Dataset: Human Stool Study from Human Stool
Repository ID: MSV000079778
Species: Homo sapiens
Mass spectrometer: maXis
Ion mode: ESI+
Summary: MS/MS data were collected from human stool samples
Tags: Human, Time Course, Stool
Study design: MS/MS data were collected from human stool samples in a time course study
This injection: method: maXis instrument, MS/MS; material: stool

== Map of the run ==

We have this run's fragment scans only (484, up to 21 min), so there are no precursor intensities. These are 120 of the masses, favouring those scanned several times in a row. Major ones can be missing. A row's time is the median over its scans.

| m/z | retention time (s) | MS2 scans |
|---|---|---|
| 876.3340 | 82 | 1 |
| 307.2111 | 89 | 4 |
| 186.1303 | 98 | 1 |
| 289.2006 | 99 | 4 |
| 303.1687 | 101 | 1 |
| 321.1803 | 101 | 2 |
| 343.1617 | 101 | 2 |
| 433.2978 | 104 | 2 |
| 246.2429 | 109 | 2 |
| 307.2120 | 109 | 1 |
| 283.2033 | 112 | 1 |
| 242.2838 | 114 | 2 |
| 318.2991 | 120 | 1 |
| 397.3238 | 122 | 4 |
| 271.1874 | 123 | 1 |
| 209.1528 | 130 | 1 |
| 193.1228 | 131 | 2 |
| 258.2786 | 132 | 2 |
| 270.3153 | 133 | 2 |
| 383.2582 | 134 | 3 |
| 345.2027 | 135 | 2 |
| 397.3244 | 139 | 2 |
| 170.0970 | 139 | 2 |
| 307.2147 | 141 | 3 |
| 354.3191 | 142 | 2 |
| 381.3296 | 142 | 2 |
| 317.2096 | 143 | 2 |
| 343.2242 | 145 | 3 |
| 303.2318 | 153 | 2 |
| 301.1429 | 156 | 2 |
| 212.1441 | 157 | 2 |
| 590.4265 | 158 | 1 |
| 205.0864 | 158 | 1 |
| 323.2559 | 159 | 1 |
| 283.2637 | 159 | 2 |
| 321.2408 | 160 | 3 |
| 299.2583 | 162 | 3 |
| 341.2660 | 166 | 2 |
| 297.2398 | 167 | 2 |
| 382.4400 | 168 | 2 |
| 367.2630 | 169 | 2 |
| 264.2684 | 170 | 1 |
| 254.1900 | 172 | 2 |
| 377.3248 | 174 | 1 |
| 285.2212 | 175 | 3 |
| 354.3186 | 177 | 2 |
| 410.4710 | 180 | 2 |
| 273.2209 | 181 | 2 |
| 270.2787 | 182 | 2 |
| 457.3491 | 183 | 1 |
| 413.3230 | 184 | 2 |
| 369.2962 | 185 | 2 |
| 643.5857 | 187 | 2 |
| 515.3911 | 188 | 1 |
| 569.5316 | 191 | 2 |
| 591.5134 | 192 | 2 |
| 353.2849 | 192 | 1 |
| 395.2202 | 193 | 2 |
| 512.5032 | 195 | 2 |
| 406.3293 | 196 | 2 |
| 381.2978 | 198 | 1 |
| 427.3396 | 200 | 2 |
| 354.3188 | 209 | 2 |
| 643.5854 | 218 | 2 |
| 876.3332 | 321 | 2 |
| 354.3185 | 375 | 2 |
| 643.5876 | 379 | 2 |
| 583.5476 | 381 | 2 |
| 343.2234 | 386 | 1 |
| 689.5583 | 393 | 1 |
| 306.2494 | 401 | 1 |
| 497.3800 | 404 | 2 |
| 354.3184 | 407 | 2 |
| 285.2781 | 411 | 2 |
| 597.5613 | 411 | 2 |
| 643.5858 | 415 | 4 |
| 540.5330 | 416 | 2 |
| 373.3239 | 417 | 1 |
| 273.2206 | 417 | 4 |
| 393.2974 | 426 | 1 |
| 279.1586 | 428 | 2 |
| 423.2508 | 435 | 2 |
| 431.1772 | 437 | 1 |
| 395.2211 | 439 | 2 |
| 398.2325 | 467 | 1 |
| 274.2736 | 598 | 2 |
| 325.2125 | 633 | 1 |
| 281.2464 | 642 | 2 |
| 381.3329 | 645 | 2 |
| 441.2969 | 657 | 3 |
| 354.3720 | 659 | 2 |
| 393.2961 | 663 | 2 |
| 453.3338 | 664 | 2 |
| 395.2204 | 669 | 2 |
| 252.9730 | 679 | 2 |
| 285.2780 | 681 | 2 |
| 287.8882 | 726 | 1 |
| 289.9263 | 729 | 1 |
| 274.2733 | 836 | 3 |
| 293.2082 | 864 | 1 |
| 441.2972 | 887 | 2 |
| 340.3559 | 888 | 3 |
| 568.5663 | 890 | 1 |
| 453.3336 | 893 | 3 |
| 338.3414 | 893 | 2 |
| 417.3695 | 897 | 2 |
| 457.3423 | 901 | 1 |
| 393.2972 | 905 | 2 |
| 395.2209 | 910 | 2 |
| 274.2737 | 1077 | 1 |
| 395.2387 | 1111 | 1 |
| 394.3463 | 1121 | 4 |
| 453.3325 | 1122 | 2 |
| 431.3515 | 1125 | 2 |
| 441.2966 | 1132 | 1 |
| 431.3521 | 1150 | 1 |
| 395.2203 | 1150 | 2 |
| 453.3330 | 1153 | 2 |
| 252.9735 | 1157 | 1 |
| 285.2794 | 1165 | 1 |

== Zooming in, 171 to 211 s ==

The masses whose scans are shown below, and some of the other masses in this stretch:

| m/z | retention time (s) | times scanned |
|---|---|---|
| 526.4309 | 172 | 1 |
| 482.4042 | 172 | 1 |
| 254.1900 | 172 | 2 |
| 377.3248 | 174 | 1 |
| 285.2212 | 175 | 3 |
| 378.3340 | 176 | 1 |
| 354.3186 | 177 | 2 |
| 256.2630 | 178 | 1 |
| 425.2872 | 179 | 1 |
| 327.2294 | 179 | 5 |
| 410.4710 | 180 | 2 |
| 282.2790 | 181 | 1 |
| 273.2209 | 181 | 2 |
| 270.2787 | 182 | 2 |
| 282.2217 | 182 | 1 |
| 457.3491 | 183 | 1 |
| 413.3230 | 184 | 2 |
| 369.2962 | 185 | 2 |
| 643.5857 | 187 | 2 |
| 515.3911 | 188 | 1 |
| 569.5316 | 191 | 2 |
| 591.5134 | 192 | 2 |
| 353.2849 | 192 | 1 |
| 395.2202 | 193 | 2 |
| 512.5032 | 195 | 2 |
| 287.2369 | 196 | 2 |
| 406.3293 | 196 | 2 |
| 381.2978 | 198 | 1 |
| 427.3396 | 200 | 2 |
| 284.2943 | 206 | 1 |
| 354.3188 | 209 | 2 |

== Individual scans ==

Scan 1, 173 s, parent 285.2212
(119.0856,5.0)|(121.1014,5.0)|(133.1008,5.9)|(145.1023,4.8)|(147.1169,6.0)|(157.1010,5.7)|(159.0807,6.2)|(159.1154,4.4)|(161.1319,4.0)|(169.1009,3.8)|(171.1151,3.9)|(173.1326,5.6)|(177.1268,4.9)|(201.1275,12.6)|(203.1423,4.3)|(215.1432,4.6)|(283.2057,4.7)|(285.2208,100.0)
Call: Ion formula probably C20H29O+.
Ranked candidates:
  3,4-didehydro retinol, CC(C=CC1=C(C)C=CCC1(C)C)=CC=CC(C)=CCO as [M+H]+: 0.10
  4-hydroxyretinol, CC(C=CC1=C(C)C(O)CCC1(C)C)=CC=CC(C)=CCO as [M+H-H2O]+: 0.03
  other: 0.87
Peaks:
  119.0856 C9H11+ (C11H18O lost)
  121.1014 C9H13+ (C11H16O lost)
  133.1008 C10H13+ (C10H16O lost)
  145.1023 C11H13+ (C9H16O lost)
  147.1169 C11H15+ (C9H14O lost)
  157.1010 C12H13+ (C8H16O lost)
  159.0807 C11H11O+ (C9H18 lost)
  159.1154 C12H15+ (C8H14O lost)
  161.1319 C12H17+ (C8H12O lost)
  169.1009 C13H13+ (C7H16O lost)
  171.1151 C13H15+ (C7H14O lost)
  173.1326 C13H17+ (C7H12O lost)
  177.1268 C12H17O+ (C8H12 lost)
  201.1275 C14H17O+ (C6H12 lost)
  203.1423 C14H19O+ (C6H10 lost)
  215.1432 C15H19O+ (C5H10 lost)
  285.2208 C20H29O+ (precursor)

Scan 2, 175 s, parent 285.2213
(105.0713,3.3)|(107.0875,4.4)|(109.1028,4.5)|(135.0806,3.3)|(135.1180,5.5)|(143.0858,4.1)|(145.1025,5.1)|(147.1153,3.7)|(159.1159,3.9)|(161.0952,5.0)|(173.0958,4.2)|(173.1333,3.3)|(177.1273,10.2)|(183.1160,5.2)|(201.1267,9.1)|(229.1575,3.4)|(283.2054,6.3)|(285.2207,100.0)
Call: Composition C20H29O+; not identified further.
Peaks:
  105.0713 C8H9+ (C12H20O lost)
  107.0875 C8H11+ (C12H18O lost)
  109.1028 C8H13+ (C12H16O lost)
  135.0806 C9H11O+ (C11H18 lost)
  135.1180 C10H15+ (C10H14O lost)
  143.0858 C11H11+ (C9H18O lost)
  145.1025 C11H13+ (C9H16O lost)
  147.1153 C11H15+ (C9H14O lost)
  159.1159 C12H15+ (C8H14O lost)
  161.0952 C11H13O+ (C9H16 lost)
  173.0958 C12H13O+ (C8H16 lost)
  173.1333 C13H17+ (C7H12O lost)
  177.1273 C12H17O+ (C8H12 lost)
  183.1160 C14H15+ (C6H14O lost)
  201.1267 C14H17O+ (C6H12 lost)
  229.1575 C16H21O+ (C4H8 lost)
  285.2207 C20H29O+ (precursor)

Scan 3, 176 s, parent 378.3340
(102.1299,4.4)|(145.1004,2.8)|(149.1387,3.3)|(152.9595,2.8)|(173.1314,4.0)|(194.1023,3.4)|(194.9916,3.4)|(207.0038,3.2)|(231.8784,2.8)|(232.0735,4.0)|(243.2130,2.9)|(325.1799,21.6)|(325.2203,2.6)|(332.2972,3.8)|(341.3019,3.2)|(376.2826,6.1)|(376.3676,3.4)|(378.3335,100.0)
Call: Low-mass fragments fit 149.1387 C5H17N4O+.

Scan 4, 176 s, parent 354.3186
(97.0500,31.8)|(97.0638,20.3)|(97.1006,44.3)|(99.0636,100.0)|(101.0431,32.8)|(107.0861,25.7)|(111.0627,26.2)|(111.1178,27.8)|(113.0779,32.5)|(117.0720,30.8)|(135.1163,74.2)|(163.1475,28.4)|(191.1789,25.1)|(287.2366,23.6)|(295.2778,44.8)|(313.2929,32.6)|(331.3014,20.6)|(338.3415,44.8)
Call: Low-mass fragments fit 111.1178 C8H15+, 107.0861 C8H11+, 97.1006 C7H13+.

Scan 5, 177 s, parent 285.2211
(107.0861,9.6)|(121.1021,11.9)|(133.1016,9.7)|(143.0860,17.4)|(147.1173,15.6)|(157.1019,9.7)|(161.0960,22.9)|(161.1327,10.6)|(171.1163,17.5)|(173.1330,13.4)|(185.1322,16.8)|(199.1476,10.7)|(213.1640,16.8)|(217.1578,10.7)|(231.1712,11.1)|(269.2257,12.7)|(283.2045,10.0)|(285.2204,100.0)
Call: Composition C20H29O+; not identified further.
Peaks:
  107.0861 C8H11+ (C12H18O lost)
  121.1021 C9H13+ (C11H16O lost)
  133.1016 C10H13+ (C10H16O lost)
  143.0860 C11H11+ (C9H18O lost)
  147.1173 C11H15+ (C9H14O lost)
  157.1019 C12H13+ (C8H16O lost)
  161.0960 C11H13O+ (C9H16 lost)
  161.1327 C12H17+ (C8H12O lost)
  171.1163 C13H15+ (C7H14O lost)
  173.1330 C13H17+ (C7H12O lost)
  185.1322 C14H17+ (C6H12O lost)
  199.1476 C15H19+ (C5H10O lost)
  213.1640 C16H21+ (C4H8O lost)
  217.1578 C15H21O+ (C5H8 lost)
  285.2204 C20H29O+ (precursor)

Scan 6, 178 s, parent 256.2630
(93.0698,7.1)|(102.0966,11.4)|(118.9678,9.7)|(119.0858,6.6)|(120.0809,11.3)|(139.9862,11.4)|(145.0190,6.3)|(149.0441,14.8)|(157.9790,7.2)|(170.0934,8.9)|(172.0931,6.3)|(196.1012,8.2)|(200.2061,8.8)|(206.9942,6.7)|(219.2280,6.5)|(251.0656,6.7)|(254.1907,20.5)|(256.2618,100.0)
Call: No annotation.

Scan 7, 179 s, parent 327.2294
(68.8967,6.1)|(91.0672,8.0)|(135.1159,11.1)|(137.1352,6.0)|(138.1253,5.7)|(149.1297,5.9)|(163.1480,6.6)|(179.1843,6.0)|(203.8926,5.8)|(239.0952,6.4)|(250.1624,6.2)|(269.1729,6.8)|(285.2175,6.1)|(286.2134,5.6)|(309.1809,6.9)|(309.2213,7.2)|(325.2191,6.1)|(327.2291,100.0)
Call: Ion formula probably C20H32NaO2+.

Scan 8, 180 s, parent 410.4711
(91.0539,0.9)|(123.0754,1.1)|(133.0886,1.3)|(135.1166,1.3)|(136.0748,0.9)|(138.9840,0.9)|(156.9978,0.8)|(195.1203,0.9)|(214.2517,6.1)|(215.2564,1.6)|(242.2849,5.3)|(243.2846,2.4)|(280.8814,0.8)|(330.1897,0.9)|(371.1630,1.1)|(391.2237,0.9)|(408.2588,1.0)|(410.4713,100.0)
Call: Ion formula probably C28H60N+.

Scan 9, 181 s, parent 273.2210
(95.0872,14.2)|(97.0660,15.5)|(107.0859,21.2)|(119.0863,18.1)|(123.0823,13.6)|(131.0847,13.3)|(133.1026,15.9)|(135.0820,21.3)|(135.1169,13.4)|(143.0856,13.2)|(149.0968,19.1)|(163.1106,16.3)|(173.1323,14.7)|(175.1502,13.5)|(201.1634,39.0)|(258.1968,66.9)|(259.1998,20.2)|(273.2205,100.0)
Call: Composition C19H29O+; not identified further.
Peaks:
  95.0872 C7H11+ (C12H18O lost)
  97.0660 C6H9O+ (C13H20 lost)
  107.0859 C8H11+ (C11H18O lost)
  119.0863 C9H11+ (C10H18O lost)
  123.0823 C8H11O+ (C11H18 lost)
  131.0847 C10H11+ (C9H18O lost)
  133.1026 C10H13+ (C9H16O lost)
  135.0820 C9H11O+ (C10H18 lost)
  135.1169 C10H15+ (C9H14O lost)
  143.0856 C11H11+ (C8H18O lost)
  149.0968 C10H13O+ (C9H16 lost)
  163.1106 C11H15O+ (C8H14 lost)
  173.1323 C13H17+ (C6H12O lost)
  175.1502 C13H19+ (C6H10O lost)
  201.1634 C15H21+ (C4H8O lost)
  273.2205 C19H29O+ (precursor)

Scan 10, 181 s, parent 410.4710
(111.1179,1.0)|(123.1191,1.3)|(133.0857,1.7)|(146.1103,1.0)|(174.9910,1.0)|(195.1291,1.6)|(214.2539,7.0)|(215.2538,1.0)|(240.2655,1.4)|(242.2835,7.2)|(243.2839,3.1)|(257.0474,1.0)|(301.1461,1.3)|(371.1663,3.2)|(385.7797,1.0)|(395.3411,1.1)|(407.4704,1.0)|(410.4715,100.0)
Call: Ion formula probably C28H60N+.

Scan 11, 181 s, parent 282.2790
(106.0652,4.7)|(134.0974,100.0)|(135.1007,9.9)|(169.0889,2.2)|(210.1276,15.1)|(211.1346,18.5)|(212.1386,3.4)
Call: Tentative formulas, best first: C18H36NO+ 0.37.

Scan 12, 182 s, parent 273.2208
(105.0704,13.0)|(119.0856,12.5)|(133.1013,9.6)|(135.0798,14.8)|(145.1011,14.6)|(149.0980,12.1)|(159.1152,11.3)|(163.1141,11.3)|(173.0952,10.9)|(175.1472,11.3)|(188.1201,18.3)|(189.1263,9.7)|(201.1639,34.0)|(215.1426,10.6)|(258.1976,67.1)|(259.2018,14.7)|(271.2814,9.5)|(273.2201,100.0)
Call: Composition C19H29O+; not identified further.
Peaks:
  105.0704 C8H9+ (C11H20O lost)
  119.0856 C9H11+ (C10H18O lost)
  133.1013 C10H13+ (C9H16O lost)
  135.0798 C9H11O+ (C10H18 lost)
  145.1011 C11H13+ (C8H16O lost)
  149.0980 C10H13O+ (C9H16 lost)
  159.1152 C12H15+ (C7H14O lost)
  173.0952 C12H13O+ (C7H16 lost)
  175.1472 C13H19+ (C6H10O lost)
  189.1263 C13H17O+ (C6H12 lost)
  201.1639 C15H21+ (C4H8O lost)
  215.1426 C15H19O+ (C4H10 lost)
  273.2201 C19H29O+ (precursor)

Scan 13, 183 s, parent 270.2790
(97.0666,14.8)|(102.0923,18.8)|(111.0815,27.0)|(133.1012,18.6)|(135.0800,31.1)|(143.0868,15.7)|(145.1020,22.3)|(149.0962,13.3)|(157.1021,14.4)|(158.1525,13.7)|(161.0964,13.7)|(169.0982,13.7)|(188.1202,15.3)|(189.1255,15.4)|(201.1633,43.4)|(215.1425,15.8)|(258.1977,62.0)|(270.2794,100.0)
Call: Unknown.

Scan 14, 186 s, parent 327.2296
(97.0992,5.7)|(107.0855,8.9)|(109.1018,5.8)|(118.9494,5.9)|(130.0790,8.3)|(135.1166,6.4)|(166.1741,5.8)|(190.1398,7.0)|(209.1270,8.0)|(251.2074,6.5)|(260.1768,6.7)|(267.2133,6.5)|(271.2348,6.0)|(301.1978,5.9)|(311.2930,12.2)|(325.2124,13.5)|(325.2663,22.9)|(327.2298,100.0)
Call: Low-mass fragments fit 109.1018 C8H13+.

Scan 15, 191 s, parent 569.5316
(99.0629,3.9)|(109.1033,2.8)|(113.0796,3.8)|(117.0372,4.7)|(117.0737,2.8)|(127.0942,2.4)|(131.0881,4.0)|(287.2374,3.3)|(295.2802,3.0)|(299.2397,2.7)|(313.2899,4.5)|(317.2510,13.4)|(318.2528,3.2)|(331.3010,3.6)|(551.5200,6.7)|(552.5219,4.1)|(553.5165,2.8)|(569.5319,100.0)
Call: Mass differences fit H2O to 551.5200.

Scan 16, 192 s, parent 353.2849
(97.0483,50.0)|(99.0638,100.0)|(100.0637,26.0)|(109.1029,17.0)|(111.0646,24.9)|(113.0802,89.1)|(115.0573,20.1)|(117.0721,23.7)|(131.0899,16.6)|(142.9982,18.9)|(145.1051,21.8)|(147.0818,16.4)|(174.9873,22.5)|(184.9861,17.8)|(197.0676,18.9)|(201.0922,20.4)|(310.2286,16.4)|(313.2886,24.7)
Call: Low-mass fragments fit 109.1029 C8H13+.

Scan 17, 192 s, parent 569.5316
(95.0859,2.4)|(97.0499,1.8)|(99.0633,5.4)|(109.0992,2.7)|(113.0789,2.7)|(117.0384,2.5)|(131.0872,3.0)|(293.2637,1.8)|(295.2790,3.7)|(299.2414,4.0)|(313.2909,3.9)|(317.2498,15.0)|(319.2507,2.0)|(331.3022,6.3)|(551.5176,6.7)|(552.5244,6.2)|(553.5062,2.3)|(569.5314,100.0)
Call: Mass differences fit H2O to 551.5176. Tentative formulas, best first: C39H69O2+ 0.86; C36H73O2S+ 0.08. If right, neutral C39H68O2, [M+H]+. Under C39H69O2+: assigned ions: 551.5176 C39H67O+, 331.3022 C23H39O+, 317.2498 C21H33O2+, 313.2909 C23H37+, 131.0872 C10H11+, 95.0859 C7H11+.

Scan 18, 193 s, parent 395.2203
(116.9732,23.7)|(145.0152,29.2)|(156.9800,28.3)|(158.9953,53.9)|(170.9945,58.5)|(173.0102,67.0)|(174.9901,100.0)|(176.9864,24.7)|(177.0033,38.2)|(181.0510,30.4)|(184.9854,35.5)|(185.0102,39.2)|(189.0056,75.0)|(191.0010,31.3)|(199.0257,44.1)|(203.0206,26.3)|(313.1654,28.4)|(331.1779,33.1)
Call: Reads as metal adduct ion. This scan alone may not settle the call.

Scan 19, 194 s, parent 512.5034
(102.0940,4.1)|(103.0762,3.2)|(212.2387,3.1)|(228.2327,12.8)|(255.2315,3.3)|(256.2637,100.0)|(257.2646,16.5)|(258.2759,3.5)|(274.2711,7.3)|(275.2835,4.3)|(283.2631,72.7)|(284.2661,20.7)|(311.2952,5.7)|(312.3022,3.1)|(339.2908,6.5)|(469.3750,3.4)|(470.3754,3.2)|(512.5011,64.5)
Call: Composition C32H66NO3+; not identified further.
Peaks:
  228.2327 C14H30NO+
  256.2637 C16H34NO+
  274.2711 C16H36NO2+
  283.2631 C18H35O2+
  311.2952 C20H39O2+
  512.5011 C32H66NO3+ (precursor)

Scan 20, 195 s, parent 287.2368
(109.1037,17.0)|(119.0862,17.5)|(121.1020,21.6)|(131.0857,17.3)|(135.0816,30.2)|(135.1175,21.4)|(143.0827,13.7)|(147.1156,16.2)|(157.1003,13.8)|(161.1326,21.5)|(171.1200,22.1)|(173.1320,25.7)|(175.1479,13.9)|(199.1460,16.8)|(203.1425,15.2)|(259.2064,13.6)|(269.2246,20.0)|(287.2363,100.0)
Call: Composition C20H31O+; not identified further.
Peaks:
  119.0862 C9H11+ (C11H20O lost)
  121.1020 C9H13+ (C11H18O lost)
  131.0857 C10H11+ (C10H20O lost)
  135.0816 C9H11O+ (C11H20 lost)
  135.1175 C10H15+ (C10H16O lost)
  147.1156 C11H15+ (C9H16O lost)
  157.1003 C12H13+ (C8H18O lost)
  161.1326 C12H17+ (C8H14O lost)
  173.1320 C13H17+ (C7H14O lost)
  175.1479 C13H19+ (C7H12O lost)
  199.1460 C15H19+ (C5H12O lost)
  203.1425 C14H19O+ (C6H12 lost)
  259.2064 C18H27O+ (C2H4 lost)
  269.2246 C20H29+ (H2O lost)
  287.2363 C20H31O+ (precursor)

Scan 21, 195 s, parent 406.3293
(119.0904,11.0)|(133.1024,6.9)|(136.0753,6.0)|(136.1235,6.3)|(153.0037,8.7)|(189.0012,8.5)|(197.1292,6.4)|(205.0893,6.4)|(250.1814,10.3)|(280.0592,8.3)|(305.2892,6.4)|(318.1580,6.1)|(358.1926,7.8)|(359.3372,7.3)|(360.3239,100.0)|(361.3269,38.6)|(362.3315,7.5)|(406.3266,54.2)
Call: Ion formula probably C25H44NO3+.
Ranked candidates for C25H43NO3 [M+H]+:
  Minaxolone, CCOC1CC2(C)C(CCC3C4CCC(C(C)=O)C4(C)CC(N(C)C)C32)CC1O: 0.08
  2-amino-3-(4-hexadecoxyphenyl)propanoic acid, CCCCCCCCCCCCCCCCOc1ccc(CC(N)C(=O)O)cc1: 0.05
  other: 0.87
Peaks:
  133.1024 C10H13+
  136.0753 C8H10NO+
  250.1814 C15H24NO2+ (C10H20O lost)
  360.3239 C24H42NO+ (CH2O2 lost)

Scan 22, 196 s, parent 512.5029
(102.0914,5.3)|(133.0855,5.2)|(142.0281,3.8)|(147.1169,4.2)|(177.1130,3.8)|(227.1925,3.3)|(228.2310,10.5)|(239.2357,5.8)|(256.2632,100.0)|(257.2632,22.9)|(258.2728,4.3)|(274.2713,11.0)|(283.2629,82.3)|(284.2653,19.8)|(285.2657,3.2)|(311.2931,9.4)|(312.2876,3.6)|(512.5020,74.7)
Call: Composition C32H66NO3+; not identified further.
Peaks:
  102.0914 C5H12NO+
  147.1169 C11H15+
  228.2310 C14H30NO+
  239.2357 C16H31O+
  256.2632 C16H34NO+
  274.2713 C16H36NO2+
  283.2629 C18H35O2+
  311.2931 C20H39O2+
  512.5020 C32H66NO3+ (precursor)

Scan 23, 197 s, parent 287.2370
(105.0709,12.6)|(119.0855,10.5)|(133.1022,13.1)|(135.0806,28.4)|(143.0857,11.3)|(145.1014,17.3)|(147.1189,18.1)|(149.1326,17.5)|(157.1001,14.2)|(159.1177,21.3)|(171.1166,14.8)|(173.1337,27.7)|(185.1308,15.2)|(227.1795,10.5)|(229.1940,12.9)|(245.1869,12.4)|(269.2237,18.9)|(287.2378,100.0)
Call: Composition C20H31O+; not identified further.
Peaks:
  105.0709 C8H9+ (C12H22O lost)
  119.0855 C9H11+ (C11H20O lost)
  133.1022 C10H13+ (C10H18O lost)
  135.0806 C9H11O+ (C11H20 lost)
  143.0857 C11H11+ (C9H20O lost)
  145.1014 C11H13+ (C9H18O lost)
  149.1326 C11H17+ (C9H14O lost)
  157.1001 C12H13+ (C8H18O lost)
  159.1177 C12H15+ (C8H16O lost)
  171.1166 C13H15+ (C7H16O lost)
  173.1337 C13H17+ (C7H14O lost)
  185.1308 C14H17+ (C6H14O lost)
  227.1795 C17H23+ (C3H8O lost)
  229.1940 C17H25+ (C3H6O lost)
  269.2237 C20H29+ (H2O lost)
  287.2378 C20H31O+ (precursor)

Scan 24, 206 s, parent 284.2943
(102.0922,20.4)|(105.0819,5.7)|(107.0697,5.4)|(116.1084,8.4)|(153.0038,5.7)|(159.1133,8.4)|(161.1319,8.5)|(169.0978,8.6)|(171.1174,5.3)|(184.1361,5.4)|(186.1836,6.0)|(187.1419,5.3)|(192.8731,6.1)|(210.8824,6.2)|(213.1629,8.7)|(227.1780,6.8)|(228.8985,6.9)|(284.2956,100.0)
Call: Ion formula probably C18H38NO+.

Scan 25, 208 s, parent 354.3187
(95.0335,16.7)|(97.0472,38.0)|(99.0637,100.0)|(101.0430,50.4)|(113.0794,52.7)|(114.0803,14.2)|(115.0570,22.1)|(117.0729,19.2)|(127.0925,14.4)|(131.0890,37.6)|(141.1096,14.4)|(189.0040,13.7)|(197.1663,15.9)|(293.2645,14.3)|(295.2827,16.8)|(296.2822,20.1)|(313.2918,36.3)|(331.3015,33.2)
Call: Low-mass fragments fit 95.0335 C3H3N4+.

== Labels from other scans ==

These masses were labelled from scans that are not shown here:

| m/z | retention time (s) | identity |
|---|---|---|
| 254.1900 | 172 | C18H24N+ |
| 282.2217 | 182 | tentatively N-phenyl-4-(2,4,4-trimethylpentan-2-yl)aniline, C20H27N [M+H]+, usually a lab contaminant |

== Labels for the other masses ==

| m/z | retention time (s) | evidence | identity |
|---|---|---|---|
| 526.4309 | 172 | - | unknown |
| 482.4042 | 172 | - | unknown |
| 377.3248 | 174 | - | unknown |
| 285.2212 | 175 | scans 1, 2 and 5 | tentatively C20H29O+ |
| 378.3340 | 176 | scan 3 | unknown |
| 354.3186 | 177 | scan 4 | unknown |
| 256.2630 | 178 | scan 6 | unknown |
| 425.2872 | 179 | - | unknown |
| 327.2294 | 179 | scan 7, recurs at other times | tentatively C20H32NaO2+ (perhaps background, or a peak's tail) |
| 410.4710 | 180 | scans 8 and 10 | tentatively C28H60N+ |
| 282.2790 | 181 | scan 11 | unknown |
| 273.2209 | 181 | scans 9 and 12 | C19H29O+ |
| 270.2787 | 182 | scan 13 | unknown |
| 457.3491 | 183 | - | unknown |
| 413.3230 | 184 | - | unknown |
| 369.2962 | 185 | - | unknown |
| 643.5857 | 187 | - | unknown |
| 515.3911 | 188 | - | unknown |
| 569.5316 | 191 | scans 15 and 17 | unknown |
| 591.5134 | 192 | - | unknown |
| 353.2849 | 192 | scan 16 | unknown |
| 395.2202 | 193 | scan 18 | probably a metal adduct ion |
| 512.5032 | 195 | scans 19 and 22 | C32H66NO3+ |
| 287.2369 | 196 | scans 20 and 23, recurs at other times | C20H31O+ (perhaps background, or a peak's tail) |
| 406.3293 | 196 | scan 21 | tentatively C25H44NO3+ |
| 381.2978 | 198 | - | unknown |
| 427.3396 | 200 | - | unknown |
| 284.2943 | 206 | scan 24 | tentatively C18H38NO+ |
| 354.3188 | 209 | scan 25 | unknown |